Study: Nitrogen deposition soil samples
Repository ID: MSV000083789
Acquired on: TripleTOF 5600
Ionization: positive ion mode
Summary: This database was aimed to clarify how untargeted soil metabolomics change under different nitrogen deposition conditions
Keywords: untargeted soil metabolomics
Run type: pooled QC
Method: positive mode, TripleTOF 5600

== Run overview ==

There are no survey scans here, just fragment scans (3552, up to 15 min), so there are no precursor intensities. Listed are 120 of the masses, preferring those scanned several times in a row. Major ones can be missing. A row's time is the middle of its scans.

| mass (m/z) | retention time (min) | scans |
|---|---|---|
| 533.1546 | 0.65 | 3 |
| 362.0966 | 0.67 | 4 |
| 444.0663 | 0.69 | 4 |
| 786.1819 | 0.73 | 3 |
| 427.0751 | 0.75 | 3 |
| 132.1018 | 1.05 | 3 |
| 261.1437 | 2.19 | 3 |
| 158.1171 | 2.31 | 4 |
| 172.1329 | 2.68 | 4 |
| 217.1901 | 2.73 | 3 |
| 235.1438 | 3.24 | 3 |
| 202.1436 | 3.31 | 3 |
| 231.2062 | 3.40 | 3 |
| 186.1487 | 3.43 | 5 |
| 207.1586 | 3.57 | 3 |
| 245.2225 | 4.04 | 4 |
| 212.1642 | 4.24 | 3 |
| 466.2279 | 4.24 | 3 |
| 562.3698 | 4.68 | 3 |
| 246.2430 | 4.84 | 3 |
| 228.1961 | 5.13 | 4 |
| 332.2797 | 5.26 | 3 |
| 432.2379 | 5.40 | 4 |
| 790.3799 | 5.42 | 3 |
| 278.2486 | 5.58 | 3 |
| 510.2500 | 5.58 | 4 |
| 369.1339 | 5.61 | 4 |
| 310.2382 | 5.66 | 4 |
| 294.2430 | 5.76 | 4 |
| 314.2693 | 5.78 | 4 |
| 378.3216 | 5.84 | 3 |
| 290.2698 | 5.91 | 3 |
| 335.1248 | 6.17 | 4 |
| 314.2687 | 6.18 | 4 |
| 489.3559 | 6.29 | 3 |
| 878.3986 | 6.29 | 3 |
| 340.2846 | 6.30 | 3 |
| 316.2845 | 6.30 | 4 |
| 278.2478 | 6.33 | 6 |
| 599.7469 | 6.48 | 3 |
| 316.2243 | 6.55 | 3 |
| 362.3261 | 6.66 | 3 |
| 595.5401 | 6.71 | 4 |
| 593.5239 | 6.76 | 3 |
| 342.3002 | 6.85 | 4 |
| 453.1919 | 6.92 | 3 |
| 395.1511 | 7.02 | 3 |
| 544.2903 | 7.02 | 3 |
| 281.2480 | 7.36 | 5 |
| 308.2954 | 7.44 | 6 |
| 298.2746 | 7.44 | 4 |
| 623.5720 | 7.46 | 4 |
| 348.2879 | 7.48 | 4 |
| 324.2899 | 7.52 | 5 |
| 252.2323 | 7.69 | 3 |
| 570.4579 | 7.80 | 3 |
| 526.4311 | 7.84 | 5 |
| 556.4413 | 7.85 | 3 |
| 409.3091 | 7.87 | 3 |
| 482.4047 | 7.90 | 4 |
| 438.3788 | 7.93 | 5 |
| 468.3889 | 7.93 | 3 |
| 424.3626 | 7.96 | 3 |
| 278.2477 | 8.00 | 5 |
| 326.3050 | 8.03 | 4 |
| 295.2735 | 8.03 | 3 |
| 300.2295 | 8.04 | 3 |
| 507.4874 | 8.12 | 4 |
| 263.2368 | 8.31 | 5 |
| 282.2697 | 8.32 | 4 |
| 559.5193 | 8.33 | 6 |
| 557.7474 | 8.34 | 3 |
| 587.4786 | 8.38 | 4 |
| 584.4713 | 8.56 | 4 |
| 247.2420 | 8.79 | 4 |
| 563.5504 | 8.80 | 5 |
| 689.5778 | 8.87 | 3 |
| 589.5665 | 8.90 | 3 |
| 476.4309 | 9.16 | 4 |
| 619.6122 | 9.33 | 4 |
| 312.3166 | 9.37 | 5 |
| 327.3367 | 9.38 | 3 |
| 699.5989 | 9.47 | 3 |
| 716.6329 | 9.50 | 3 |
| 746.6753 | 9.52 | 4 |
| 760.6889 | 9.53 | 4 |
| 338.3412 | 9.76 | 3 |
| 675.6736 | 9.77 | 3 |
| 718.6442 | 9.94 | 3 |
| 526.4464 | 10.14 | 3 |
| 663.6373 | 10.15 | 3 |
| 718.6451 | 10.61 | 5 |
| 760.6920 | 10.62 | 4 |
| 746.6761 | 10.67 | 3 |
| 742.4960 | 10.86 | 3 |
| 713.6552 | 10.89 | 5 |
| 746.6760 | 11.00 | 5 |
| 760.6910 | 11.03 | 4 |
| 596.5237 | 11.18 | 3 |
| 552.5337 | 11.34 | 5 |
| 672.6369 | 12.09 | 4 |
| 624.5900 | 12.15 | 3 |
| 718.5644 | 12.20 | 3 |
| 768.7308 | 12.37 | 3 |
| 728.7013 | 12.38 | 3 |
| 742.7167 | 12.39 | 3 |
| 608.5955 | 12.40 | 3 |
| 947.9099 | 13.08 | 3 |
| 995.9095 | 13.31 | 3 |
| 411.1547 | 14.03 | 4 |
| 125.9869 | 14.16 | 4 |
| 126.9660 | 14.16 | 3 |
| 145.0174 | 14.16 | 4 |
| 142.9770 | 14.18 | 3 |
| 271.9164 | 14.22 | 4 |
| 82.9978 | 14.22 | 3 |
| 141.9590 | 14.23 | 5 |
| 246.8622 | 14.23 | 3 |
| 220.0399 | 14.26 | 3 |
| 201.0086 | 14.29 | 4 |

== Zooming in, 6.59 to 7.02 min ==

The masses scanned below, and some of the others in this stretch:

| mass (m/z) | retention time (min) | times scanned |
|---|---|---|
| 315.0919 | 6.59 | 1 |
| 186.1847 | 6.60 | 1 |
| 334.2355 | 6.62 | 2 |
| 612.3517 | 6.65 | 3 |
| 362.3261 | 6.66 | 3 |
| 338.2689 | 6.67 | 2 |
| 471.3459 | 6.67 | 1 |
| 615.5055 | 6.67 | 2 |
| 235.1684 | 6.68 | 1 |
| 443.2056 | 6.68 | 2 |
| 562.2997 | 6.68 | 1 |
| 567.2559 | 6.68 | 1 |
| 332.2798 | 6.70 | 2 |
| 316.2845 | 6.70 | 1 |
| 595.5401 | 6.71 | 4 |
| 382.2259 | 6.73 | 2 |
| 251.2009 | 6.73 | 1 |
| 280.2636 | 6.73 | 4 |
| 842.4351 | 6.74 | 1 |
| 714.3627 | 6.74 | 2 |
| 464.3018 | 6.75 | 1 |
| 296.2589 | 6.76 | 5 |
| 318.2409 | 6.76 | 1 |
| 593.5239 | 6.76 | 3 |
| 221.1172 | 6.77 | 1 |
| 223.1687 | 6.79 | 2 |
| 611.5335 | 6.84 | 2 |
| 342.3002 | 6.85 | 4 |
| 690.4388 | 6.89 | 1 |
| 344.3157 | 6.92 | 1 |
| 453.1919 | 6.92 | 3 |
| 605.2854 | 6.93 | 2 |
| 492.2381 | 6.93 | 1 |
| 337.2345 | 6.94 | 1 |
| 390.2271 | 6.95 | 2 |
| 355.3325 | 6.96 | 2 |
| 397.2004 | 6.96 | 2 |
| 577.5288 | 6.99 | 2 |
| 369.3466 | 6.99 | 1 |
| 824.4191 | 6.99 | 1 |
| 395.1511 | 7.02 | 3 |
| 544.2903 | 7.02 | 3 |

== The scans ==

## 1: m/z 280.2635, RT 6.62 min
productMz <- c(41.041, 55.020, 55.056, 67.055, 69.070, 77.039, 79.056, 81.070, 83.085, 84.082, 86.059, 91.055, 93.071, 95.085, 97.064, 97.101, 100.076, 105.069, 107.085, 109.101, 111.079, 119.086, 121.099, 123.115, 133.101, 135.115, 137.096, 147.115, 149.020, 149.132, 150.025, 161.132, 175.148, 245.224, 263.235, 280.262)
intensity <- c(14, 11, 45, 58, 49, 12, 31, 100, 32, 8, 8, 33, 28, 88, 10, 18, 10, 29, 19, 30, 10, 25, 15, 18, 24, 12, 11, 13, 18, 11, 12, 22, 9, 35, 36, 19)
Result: Tentatively the lipid FA 18:2 amide (C18H33NO, [M+H]+). Confidence 0.65.
Peak formulas, by exact mass:
  280.262 precursor
  263.235 C18H31O+
  149.132 C11H17+
  137.096 C9H13O+
  133.101 C10H13+
  119.086 C9H11+
  109.101 C8H13+
  107.085 C8H11+
  105.069 C8H9+
  100.076 C5H10NO+
  97.101 C7H13+
  97.064 C6H9O+
  95.085 C7H11+
  93.071 C7H9+
  91.055 C7H7+
  86.059 C4H8NO+
  83.085 C6H11+
  81.070 C6H9+
  79.056 C6H7+
  77.039 C6H5+
  69.070 C5H9+
  67.055 C5H7+

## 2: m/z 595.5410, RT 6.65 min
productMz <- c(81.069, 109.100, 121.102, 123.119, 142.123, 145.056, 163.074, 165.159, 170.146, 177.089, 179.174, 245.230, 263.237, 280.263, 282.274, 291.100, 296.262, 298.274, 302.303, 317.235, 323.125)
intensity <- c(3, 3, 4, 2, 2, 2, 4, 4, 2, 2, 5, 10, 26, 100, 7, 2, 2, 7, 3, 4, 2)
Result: Best ion formula, uncertain: C36H71N2O4+. Confidence 0.65.
Peak formulas, by exact mass:
  298.274 C18H36NO2+
  280.263 C18H34NO+
  263.237 C18H31O+

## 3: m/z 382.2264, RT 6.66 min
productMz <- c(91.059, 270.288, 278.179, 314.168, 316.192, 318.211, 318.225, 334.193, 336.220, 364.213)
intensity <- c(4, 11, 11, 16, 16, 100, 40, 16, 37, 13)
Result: Mass differences fit CH2O2 to 336.220, CH2O2 + H2O to 318.211. Ranked ion formulas (unconfirmed): C17H36NO6S+ 0.25. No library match.

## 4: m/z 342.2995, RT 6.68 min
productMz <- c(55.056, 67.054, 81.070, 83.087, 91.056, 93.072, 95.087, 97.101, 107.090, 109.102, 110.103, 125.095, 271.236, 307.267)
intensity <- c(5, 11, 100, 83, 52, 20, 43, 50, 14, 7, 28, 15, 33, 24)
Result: Ion formula C20H40NO3+; adduct and structure open.

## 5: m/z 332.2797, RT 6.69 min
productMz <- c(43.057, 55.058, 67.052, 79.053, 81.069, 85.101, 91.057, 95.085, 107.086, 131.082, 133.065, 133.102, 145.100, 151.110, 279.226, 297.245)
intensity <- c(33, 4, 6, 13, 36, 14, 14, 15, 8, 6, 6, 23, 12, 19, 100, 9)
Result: By mass alone: 107.086 C8H11+, 85.101 C6H13+. No confident formula. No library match.

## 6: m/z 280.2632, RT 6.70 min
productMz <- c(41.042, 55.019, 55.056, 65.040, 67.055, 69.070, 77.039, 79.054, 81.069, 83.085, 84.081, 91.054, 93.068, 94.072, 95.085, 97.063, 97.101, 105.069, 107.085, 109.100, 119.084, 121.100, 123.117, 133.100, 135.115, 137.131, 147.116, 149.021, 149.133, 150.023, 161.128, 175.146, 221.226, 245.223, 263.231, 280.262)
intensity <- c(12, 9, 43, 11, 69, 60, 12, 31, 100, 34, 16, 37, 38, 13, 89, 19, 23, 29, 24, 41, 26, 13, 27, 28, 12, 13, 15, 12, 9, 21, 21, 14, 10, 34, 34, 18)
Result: Tentatively the lipid FA 18:2 amide (C18H33NO, [M+H]+). Confidence 0.65.
Peak formulas, by exact mass:
  280.262 precursor
  221.226 C16H29+
  149.133 C11H17+
  147.116 C11H15+
  135.115 C10H15+
  133.100 C10H13+
  123.117 C9H15+
  121.100 C9H13+
  119.084 C9H11+
  109.100 C8H13+
  107.085 C8H11+
  105.069 C8H9+
  97.101 C7H13+
  95.085 C7H11+
  93.068 C7H9+
  91.054 C7H7+
  84.081 C5H10N+
  83.085 C6H11+
  81.069 C6H9+
  79.054 C6H7+
  77.039 C6H5+
  69.070 C5H9+
  67.055 C5H7+
  65.040 C5H5+
  55.056 C4H7+
  55.019 C3H3O+

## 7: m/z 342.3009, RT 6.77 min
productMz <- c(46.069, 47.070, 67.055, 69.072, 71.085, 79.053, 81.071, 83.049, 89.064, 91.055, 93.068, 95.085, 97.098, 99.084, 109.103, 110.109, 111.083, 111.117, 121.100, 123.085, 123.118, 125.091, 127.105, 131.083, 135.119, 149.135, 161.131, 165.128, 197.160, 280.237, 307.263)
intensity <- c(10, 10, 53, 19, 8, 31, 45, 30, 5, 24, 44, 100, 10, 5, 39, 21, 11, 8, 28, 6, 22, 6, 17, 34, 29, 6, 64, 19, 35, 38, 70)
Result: Best ion formula, uncertain: C20H40NO3+. Confidence 0.61.
Peak formulas, by exact mass:
  307.263 C20H35O2+
  165.128 C11H17O+
  123.118 C9H15+
  121.100 C9H13+
  111.117 C8H15+
  95.085 C7H11+
  91.055 C7H7+
  83.049 C5H7O+
  81.071 C6H9+
  79.053 C6H7+
  71.085 C5H11+
  67.055 C5H7+

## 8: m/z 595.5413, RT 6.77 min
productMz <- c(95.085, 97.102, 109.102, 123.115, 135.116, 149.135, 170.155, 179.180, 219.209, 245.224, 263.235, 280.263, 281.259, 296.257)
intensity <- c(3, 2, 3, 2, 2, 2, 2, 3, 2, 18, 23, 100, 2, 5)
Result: Best ion formula, uncertain: C36H71N2O4+. Confidence 0.65.
Peak formulas, by exact mass:
  296.257 C18H34NO2+
  280.263 C18H34NO+

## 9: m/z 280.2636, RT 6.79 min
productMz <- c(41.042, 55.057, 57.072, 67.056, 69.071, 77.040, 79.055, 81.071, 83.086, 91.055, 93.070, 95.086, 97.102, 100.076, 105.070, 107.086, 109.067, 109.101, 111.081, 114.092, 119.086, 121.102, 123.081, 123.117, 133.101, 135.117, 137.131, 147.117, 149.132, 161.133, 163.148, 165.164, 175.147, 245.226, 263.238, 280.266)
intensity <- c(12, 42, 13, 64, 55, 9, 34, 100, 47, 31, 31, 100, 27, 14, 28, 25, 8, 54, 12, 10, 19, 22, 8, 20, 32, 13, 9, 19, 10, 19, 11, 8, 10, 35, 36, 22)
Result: Tentatively the lipid FA 18:2 amide (C18H33NO, [M+H]+). Confidence 0.66.
Peak formulas, by exact mass:
  280.266 precursor
  263.238 C18H31O+
  245.226 C18H29+
  165.164 C12H21+
  163.148 C12H19+
  149.132 C11H17+
  147.117 C11H15+
  135.117 C10H15+
  133.101 C10H13+
  123.117 C9H15+
  123.081 C8H11O+
  121.102 C9H13+
  119.086 C9H11+
  114.092 C6H12NO+
  111.081 C7H11O+
  109.101 C8H13+
  107.086 C8H11+
  105.070 C8H9+
  100.076 C5H10NO+
  97.102 C7H13+
  95.086 C7H11+
  93.070 C7H9+
  91.055 C7H7+
  83.086 C6H11+
  81.071 C6H9+
  79.055 C6H7+
  69.071 C5H9+

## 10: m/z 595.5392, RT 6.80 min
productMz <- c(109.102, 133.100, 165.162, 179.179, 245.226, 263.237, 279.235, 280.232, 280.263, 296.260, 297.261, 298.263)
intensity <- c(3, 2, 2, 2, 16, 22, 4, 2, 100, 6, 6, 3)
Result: Best ion formula, uncertain: C36H71N2O4+. Confidence 0.65.
Peak formulas, by exact mass:
  296.260 C18H34NO2+
  280.263 C18H34NO+
  263.237 C18H31O+
  245.226 C18H29+

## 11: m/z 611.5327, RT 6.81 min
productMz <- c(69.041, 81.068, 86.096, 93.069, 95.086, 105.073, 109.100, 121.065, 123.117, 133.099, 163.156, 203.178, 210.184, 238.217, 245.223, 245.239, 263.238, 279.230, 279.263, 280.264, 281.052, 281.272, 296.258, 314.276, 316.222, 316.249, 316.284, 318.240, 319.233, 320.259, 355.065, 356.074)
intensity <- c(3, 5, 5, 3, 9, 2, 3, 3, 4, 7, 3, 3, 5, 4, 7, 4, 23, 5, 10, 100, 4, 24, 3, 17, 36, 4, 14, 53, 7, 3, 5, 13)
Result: By mass alone: 95.086 C7H11+, 86.096 C5H12N+. No confident formula. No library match.

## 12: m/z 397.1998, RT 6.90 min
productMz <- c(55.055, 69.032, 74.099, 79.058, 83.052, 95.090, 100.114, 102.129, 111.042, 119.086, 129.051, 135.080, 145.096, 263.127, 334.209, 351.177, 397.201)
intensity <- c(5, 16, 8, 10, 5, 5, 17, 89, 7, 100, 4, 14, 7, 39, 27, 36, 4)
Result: Best ion formula, uncertain: C24H29O5+. A better scan would help confirm this. Some main peaks are unassigned, so the spectrum may be mixed.

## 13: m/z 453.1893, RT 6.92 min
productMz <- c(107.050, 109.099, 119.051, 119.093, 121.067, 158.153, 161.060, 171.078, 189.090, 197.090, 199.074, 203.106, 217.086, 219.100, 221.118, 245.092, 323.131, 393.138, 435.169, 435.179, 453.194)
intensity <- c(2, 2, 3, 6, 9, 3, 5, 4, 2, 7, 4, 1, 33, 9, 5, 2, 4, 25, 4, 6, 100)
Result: Best ion formula, uncertain: C26H29O7+. A better scan would help confirm this. Confidence 0.81.
Peak formulas, by exact mass:
  453.194 precursor
  435.179 C26H27O6+
  221.118 C13H17O3+
  219.100 C13H15O3+
  217.086 C13H13O3+
  203.106 C13H15O2+
  199.074 C13H11O2+
  189.090 C12H13O2+
  161.060 C10H9O2+
  119.051 C8H7O+
  107.050 C7H7O+

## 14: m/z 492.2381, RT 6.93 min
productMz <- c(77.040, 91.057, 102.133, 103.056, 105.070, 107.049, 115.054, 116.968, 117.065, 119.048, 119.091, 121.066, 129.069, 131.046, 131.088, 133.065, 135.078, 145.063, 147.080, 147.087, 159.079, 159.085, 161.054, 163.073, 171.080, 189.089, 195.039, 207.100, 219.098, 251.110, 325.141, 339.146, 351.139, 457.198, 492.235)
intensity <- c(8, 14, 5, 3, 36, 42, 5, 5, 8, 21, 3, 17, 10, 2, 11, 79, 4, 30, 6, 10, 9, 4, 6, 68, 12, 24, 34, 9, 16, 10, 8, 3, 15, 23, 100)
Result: Likely formula C29H30O6 ([M+NH4]+, ion C29H34NO6+). Confidence 0.94.
Peak formulas, by exact mass:
  492.235 precursor
  457.198 C29H29O5+
  325.141 C20H21O4+
  207.100 C12H15O3+
  171.080 C12H11O+
  159.079 C11H11O+
  147.080 C10H11O+
  133.065 C9H9O+
  129.069 C10H9+
  121.066 C8H9O+
  119.048 C8H7O+
  115.054 C9H7+
  107.049 C7H7O+
  105.070 C8H9+
  77.040 C6H5+
Candidates for C29H30O6 [M+NH4]+, with the chance of each:
  c1ccc(OCC2CO2)c(Cc2cccc(Cc3ccccc3OCC3CO3)c2OCC2CO2)c1 9%
  CC(c1ccc(OCC2CO2)cc1)(c1ccc(OCC2CO2)cc1)c1ccc(OCC2CO2)cc1 6%
  c1cc(OCC2CO2)ccc1Cc1ccc(Cc2ccc(OCC3CO3)cc2)c(OCC2CO2)c1 4%
  none of these 81%

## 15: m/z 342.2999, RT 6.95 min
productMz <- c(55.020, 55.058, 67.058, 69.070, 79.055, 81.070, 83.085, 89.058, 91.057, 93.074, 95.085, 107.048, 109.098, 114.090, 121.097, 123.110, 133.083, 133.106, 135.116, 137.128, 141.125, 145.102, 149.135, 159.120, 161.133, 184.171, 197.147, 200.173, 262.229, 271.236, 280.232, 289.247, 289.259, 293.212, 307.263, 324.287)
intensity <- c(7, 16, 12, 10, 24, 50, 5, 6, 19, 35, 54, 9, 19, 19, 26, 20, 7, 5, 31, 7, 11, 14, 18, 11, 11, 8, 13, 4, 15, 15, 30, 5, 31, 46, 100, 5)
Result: Best ion formula, uncertain: C20H40NO3+. Confidence 0.85.
Peak formulas, by exact mass:
  307.263 C20H35O2+
  184.171 C11H22NO+
  161.133 C12H17+
  145.102 C11H13+
  135.116 C10H15+
  114.090 C6H12NO+
  107.048 C7H7O+
  95.085 C7H11+
  83.085 C6H11+
  81.070 C6H9+
  79.055 C6H7+
  69.070 C5H9+

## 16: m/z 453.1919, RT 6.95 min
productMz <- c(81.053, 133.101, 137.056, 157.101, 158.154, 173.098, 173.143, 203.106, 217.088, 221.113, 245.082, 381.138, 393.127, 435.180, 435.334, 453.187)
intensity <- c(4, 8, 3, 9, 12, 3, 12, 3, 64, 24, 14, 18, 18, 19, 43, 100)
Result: Best ion formula, uncertain: C26H29O7+. A better scan would help confirm this.

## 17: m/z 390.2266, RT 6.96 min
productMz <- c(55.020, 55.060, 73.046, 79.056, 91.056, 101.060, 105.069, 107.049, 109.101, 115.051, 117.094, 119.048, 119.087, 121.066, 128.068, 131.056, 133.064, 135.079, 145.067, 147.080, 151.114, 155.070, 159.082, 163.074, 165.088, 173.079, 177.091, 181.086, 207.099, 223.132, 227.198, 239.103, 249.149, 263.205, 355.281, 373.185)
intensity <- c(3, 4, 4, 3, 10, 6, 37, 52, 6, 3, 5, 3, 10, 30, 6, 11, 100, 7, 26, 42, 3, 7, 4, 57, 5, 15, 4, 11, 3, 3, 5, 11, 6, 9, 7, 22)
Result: Ion formula C22H32NO5+; adduct and structure open. Confidence 0.99.
Peak formulas, by exact mass:
  249.149 C15H21O3+
  181.086 C10H13O3+
  173.079 C8H13O4+
  163.074 C10H11O2+
  159.082 C11H11O+
  155.070 C8H11O3+
  147.080 C10H11O+
  133.064 C9H9O+
  121.066 C8H9O+
  119.087 C9H11+
  109.101 C8H13+
  107.049 C7H7O+
  105.069 C8H9+
  101.060 C5H9O2+
  91.056 C7H7+

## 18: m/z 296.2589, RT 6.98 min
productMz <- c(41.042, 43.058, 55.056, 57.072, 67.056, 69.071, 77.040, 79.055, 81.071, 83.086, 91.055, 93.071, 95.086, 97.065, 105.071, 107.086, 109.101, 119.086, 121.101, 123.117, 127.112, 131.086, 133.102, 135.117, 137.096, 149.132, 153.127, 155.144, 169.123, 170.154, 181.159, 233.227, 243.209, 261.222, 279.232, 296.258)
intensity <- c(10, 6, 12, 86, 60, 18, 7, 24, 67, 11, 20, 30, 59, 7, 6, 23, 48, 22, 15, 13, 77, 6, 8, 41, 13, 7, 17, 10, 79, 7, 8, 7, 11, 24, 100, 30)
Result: Ion formula C18H34NO2+; adduct and structure open. Confidence 0.99.
Peak formulas, by exact mass:
  296.258 precursor
  279.232 C18H31O2+
  261.222 C18H29O+
  243.209 C18H27+
  233.227 C17H29+
  181.159 C12H21O+
  170.154 C10H20NO+
  169.123 C10H17O2+
  155.144 C10H19O+
  153.127 C10H17O+
  149.132 C11H17+
  137.096 C9H13O+
  135.117 C10H15+
  133.102 C10H13+
  131.086 C10H11+
  127.112 C8H15O+
  123.117 C9H15+
  121.101 C9H13+
  119.086 C9H11+
  109.101 C8H13+
  107.086 C8H11+
  105.071 C8H9+
  97.065 C6H9O+
  95.086 C7H11+
  93.071 C7H9+
  91.055 C7H7+
  83.086 C6H11+
  81.071 C6H9+
  79.055 C6H7+
  77.040 C6H5+
  69.071 C5H9+
  67.056 C5H7+

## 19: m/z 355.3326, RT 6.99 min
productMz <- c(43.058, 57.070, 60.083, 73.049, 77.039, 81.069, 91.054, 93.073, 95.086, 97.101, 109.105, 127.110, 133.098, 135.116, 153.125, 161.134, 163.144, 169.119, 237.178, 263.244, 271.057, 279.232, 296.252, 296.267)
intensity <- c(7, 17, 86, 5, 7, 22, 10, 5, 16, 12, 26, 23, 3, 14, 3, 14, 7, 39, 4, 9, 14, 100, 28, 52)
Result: Best ion formula, uncertain: C21H43N2O2+. Some main peaks are unassigned, so the spectrum may be mixed.

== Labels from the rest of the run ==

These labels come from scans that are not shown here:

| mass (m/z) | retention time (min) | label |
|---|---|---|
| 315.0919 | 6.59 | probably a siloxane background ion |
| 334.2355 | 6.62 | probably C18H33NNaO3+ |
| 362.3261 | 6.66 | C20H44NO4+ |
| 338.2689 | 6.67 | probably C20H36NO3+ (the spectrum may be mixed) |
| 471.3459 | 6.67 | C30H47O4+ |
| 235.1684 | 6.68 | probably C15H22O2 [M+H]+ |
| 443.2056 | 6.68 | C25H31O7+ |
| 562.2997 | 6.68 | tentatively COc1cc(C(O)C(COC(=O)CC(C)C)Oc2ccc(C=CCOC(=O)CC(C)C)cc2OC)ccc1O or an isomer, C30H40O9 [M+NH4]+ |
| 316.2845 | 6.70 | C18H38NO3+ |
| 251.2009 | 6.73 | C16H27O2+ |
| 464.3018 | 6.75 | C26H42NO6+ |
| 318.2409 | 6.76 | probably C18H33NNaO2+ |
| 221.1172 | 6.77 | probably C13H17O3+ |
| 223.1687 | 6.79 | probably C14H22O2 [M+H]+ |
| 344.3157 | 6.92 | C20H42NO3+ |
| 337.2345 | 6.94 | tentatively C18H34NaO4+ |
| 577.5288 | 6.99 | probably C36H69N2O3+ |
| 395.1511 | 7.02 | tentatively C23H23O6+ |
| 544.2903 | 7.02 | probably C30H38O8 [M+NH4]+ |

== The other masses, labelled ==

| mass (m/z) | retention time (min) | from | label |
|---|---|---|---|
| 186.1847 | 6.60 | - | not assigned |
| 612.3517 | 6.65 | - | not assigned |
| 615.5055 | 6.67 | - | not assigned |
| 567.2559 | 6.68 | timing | probably [M+Na]+ of the molecule that gives 562.2997 (C30H40O9) |
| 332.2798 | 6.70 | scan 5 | not assigned |
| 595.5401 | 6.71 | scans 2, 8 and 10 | tentatively C36H71N2O4+ |
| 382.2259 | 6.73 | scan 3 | not assigned |
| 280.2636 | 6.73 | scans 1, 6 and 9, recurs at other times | tentatively FA 18:2 amide, C18H33NO [M+H]+ (perhaps background, or a peak's tail) |
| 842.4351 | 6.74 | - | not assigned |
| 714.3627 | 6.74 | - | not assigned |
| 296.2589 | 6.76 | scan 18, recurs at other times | C18H34NO2+ (perhaps background, or a peak's tail) |
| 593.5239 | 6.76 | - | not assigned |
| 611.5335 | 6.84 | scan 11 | not assigned |
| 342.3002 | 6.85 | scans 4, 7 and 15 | probably C20H40NO3+ |
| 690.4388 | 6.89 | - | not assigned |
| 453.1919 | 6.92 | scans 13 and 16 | tentatively C26H29O7+ |
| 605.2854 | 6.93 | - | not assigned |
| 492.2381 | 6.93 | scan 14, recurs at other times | probably C29H30O6 [M+NH4]+ (perhaps background, or a peak's tail) |
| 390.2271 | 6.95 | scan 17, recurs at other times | C22H32NO5+ (perhaps background, or a peak's tail) |
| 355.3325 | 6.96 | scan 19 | tentatively C21H43N2O2+ (the spectrum may be mixed) |
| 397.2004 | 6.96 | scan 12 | tentatively C24H29O5+ (the spectrum may be mixed) |
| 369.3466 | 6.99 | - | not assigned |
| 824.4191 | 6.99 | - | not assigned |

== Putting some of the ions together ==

- At 6.68 min, 2 masses probably come from one molecule, tentatively COc1cc(C(O)C(COC(=O)CC(C)C)Oc2ccc(C=CCOC(=O)CC(C)C)cc2OC)ccc1O or an isomer (C30H40O9): 562.2997 [M+NH4]+ and 567.2559 [M+Na]+.